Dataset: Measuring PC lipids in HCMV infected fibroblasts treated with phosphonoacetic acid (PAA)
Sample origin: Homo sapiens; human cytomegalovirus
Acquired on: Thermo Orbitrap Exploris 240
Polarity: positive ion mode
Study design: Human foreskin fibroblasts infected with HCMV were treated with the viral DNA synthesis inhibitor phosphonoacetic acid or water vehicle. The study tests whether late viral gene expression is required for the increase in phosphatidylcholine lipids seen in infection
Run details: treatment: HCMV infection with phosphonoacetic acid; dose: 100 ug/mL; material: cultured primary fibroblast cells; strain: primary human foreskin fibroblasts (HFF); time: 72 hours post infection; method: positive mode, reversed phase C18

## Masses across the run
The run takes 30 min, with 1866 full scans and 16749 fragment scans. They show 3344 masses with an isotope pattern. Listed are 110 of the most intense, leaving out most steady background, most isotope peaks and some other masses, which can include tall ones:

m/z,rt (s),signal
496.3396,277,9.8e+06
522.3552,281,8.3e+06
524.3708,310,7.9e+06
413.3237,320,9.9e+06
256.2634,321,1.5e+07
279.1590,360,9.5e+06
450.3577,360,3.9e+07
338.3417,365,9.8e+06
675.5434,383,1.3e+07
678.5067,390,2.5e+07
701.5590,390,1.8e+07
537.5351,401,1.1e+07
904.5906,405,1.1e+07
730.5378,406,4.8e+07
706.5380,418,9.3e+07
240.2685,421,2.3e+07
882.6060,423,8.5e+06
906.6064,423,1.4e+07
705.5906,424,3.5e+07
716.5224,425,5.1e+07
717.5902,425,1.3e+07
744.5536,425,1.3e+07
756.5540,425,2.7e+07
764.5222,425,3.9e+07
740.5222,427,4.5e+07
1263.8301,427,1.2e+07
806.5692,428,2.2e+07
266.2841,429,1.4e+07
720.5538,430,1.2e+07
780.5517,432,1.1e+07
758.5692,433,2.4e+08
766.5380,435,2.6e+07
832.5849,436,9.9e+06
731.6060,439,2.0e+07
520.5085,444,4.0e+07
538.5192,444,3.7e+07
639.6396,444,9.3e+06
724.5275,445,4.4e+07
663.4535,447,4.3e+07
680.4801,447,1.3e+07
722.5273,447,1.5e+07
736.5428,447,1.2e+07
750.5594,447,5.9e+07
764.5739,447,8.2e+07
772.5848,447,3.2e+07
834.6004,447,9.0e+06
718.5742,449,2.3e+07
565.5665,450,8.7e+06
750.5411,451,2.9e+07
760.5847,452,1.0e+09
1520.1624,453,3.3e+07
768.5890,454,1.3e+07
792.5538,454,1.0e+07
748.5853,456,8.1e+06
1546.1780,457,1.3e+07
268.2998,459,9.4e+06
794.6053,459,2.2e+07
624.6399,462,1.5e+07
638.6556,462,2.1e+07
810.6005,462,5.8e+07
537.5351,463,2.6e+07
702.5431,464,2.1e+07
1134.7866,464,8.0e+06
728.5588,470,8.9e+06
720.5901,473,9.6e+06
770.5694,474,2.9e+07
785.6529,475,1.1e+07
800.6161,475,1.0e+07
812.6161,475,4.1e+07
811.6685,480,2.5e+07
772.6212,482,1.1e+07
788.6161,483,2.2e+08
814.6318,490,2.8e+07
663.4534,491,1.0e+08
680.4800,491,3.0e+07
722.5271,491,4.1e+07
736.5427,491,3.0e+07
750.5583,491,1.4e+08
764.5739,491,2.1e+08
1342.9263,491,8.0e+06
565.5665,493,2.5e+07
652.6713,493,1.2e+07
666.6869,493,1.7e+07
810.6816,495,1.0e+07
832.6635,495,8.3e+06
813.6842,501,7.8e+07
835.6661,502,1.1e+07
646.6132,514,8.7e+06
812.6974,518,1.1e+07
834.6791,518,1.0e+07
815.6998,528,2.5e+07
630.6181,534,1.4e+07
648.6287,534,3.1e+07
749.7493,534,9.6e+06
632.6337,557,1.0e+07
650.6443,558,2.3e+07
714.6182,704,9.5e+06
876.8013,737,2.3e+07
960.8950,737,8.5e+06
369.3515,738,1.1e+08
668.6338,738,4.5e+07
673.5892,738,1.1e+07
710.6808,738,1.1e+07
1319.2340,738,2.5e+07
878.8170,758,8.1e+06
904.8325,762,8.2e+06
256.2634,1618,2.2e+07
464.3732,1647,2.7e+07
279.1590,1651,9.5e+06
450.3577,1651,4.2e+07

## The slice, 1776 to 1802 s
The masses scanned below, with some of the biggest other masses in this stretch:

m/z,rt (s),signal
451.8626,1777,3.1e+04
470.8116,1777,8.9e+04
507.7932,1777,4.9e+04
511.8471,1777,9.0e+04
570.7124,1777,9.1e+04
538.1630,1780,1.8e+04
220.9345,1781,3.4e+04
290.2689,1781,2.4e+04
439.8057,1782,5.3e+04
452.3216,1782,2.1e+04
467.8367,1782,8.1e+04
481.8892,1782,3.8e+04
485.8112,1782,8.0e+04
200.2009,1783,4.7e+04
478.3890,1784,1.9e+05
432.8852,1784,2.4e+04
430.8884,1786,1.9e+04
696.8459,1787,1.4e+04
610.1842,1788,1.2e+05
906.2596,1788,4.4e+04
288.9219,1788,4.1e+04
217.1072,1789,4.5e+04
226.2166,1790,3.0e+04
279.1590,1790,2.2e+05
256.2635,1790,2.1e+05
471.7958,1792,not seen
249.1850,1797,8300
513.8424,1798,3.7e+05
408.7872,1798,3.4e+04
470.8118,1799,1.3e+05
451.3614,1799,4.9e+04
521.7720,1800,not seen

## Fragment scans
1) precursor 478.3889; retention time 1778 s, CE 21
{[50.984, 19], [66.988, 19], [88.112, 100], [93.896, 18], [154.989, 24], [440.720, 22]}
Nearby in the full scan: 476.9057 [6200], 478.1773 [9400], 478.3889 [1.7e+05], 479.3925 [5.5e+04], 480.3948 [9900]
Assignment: Tentative composition C29H52NO4+. Some main peaks are unassigned, so the spectrum may be mixed.

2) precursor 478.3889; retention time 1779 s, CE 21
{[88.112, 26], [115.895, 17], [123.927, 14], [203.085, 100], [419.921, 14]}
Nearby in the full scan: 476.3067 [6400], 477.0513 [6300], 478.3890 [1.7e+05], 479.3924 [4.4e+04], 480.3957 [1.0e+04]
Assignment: The ion is C29H52NO4+.

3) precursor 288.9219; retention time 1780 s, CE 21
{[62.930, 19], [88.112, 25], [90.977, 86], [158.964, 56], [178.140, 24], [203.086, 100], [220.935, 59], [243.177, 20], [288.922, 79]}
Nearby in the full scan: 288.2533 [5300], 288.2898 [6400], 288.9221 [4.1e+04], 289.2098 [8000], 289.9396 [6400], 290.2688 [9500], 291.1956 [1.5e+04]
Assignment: Likely inorganic or metal-containing ion. Estimated probability 0.80.

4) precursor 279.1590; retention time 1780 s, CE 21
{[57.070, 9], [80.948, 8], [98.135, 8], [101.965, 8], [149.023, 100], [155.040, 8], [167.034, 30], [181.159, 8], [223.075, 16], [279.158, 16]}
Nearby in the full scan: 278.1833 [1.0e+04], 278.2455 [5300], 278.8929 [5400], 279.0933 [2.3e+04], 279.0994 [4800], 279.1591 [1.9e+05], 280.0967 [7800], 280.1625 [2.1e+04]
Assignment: Tentatively MEHP, CCCCC(CC)COC(=O)c1ccccc1C(=O)O (C16H22O4, [M+H]+). Estimated probability 0.64. Class: Benzene and substituted derivatives.
Ranked candidates for C16H22O4 [M+H]+: MEHP, CCCCC(CC)COC(=O)c1ccccc1C(=O)O, p=0.64 | Octyl hydrogen phthalate, CCCCCCCCOC(=O)c1ccccc1C(=O)O, p=0.04 | not listed, p=0.32
Annotated peaks: 57.070 C4H9+ | 149.023 C8H5O3+ | 167.034 C8H7O4+ | 181.159 C12H21O+ | 279.158 precursor

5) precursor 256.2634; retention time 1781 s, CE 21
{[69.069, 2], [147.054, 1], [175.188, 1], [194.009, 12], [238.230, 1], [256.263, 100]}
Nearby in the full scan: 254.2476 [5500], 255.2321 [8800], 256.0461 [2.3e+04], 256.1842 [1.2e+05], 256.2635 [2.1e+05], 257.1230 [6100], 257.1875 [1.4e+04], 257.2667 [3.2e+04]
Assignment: Tentative composition C16H34NO+.

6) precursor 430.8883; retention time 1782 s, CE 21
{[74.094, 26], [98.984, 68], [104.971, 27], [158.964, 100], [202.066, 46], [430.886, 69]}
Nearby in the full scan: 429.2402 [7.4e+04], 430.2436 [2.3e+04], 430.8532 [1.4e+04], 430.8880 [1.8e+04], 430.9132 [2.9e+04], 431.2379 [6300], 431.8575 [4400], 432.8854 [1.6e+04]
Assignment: Likely inorganic or metal-containing ion. Estimated probability 0.65. The spectrum may be mixed.

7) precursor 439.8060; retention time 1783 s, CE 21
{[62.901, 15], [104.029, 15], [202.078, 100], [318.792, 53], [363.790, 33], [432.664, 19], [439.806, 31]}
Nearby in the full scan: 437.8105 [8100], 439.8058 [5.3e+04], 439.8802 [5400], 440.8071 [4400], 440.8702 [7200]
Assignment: Likely inorganic or metal-containing ion. This scan alone may not settle the call. Estimated probability 0.78.

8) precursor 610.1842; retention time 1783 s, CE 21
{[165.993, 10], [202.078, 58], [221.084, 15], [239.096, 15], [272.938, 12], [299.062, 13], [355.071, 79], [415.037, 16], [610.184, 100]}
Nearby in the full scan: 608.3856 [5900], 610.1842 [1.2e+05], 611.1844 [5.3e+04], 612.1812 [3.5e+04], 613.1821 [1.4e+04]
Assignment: Likely siloxane background ion. Estimated probability 0.95.

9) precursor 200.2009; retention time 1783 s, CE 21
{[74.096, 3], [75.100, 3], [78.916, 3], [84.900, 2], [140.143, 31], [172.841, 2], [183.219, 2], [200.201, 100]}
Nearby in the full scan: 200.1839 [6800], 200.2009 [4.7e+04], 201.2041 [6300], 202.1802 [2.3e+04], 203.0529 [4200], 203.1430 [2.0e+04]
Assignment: The ion is C12H26NO+. This scan alone may not settle the call. Estimated probability 0.96.
Annotated peaks: 74.096 C4H12N+ | 140.143 C9H18N+ | 200.201 precursor

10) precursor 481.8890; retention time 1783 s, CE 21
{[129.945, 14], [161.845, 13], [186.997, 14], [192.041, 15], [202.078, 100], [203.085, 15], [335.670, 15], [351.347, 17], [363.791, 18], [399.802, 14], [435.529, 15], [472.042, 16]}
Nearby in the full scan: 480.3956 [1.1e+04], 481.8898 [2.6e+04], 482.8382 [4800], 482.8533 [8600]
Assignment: Likely inorganic or metal-containing ion. This scan alone may not settle the call. Estimated probability 0.78.

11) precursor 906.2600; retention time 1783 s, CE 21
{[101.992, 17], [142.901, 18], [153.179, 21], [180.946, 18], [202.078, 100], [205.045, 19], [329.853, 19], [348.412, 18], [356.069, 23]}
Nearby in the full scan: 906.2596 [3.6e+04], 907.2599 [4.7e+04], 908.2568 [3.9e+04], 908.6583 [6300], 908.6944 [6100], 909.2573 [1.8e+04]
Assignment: Likely siloxane background ion. This scan alone may not settle the call. Estimated probability 0.93.

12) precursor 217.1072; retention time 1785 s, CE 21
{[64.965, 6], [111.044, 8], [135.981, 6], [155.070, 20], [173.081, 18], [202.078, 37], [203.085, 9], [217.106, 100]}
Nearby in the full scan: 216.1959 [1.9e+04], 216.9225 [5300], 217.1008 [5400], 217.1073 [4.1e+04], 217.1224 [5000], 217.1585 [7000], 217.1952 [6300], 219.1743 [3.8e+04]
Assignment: Tentative composition C10H17O5+. The call may need more than this one scan.

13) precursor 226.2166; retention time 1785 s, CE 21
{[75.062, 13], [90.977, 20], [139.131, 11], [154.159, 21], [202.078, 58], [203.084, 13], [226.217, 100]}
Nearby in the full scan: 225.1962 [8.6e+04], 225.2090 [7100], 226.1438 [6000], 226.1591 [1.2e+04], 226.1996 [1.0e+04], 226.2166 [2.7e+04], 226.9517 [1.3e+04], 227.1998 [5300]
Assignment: Tentative composition C14H28NO+. This scan alone may not settle the call. The spectrum may be mixed.

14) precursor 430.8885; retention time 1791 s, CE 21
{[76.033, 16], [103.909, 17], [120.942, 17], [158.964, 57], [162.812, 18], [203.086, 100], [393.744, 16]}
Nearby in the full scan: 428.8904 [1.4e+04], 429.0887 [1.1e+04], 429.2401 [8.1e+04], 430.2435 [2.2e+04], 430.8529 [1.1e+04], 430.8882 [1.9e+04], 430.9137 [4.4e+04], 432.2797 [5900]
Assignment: Likely inorganic or metal-containing ion. Estimated probability 0.65. The spectrum may be mixed.

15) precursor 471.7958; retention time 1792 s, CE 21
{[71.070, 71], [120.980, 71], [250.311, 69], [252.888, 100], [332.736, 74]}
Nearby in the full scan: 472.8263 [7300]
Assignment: Likely inorganic or metal-containing ion. Estimated probability 0.65.

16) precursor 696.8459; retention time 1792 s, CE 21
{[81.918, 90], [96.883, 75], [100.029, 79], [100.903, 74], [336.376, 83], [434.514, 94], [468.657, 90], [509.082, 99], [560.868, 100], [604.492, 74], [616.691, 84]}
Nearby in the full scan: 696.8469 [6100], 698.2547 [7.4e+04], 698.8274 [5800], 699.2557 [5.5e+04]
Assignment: Likely inorganic or metal-containing ion. Estimated probability 0.65.

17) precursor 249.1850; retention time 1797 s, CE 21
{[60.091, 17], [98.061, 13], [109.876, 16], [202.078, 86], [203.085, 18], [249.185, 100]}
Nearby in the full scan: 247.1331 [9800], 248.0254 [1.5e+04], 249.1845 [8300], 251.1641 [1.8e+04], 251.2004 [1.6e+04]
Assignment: Tentative composition C16H25O2+. Some main peaks are unassigned, so the spectrum may be mixed.

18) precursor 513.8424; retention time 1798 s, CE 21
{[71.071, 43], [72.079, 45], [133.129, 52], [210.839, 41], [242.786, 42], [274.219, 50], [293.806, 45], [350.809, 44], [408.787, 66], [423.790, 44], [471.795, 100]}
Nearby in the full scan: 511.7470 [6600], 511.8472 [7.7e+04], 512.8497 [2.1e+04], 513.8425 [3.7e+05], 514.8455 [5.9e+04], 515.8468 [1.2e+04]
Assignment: Likely inorganic or metal-containing ion. Estimated probability 0.65.

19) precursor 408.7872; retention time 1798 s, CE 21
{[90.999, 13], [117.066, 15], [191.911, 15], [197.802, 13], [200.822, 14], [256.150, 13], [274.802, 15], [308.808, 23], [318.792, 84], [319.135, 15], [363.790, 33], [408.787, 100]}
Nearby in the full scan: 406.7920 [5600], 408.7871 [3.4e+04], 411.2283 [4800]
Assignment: Likely inorganic or metal-containing ion. Estimated probability 0.65.

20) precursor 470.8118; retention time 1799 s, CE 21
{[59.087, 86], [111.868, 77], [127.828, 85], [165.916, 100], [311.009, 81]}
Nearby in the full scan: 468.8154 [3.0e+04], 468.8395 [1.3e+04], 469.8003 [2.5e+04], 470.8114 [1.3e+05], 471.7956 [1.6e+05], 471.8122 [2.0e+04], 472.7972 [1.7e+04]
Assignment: Likely inorganic or metal-containing ion. Estimated probability 0.65.

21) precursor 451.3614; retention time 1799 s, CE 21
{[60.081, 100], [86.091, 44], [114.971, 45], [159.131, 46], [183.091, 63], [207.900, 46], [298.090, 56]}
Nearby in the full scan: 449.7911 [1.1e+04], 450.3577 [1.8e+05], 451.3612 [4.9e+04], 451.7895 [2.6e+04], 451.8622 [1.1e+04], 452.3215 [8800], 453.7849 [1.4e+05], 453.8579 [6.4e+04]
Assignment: Tentative composition C27H48NO4+. The selected precursor is its M+1 isotope peak.

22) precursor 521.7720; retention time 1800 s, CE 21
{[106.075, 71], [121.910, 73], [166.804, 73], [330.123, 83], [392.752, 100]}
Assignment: Likely inorganic or metal-containing ion. Estimated probability 0.65.

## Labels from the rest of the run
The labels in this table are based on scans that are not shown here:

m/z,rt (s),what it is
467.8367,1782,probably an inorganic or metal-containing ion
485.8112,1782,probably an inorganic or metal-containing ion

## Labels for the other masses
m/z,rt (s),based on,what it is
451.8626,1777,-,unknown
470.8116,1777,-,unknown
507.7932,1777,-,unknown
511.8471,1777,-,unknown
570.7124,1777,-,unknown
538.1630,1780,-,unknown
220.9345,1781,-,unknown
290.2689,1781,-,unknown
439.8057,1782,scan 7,probably an inorganic or metal-containing ion
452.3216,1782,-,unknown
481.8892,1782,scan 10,probably an inorganic or metal-containing ion
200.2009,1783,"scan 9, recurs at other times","probably C12H26NO+ (perhaps background, or a peak's tail)"
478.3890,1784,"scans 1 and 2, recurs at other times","tentatively C29H52NO4+ (the spectrum may be mixed) (perhaps background, or a peak's tail)"
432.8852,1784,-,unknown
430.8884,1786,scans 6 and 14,probably an inorganic or metal-containing ion
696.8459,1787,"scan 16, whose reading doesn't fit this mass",unknown
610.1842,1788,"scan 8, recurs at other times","probably a siloxane background ion (perhaps background, or a peak's tail)"
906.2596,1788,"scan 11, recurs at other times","probably a siloxane background ion (perhaps background, or a peak's tail)"
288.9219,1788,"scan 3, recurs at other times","probably an inorganic or metal-containing ion (perhaps background, or a peak's tail)"
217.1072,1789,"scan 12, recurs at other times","tentatively C10H17O5+ (perhaps background, or a peak's tail)"
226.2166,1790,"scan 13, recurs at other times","tentatively C14H28NO+ (the spectrum may be mixed) (perhaps background, or a peak's tail)"
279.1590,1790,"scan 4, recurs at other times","tentatively MEHP, C16H22O4 [M+H]+, usually a lab contaminant (perhaps background, or a peak's tail)"
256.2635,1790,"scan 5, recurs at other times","tentatively C16H34NO+ (perhaps background, or a peak's tail)"
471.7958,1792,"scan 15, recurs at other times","probably an inorganic or metal-containing ion (not in the survey scan, so doubtful) (perhaps background, or a peak's tail)"
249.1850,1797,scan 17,tentatively C16H25O2+ (the spectrum may be mixed)
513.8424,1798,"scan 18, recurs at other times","probably an inorganic or metal-containing ion (perhaps background, or a peak's tail)"
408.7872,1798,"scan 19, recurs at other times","probably an inorganic or metal-containing ion (perhaps background, or a peak's tail)"
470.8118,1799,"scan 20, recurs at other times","probably an inorganic or metal-containing ion (perhaps background, or a peak's tail)"
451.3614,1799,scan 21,perhaps an isotope peak of C27H48NO4+
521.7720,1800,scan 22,"probably an inorganic or metal-containing ion (not in the survey scan, so doubtful)"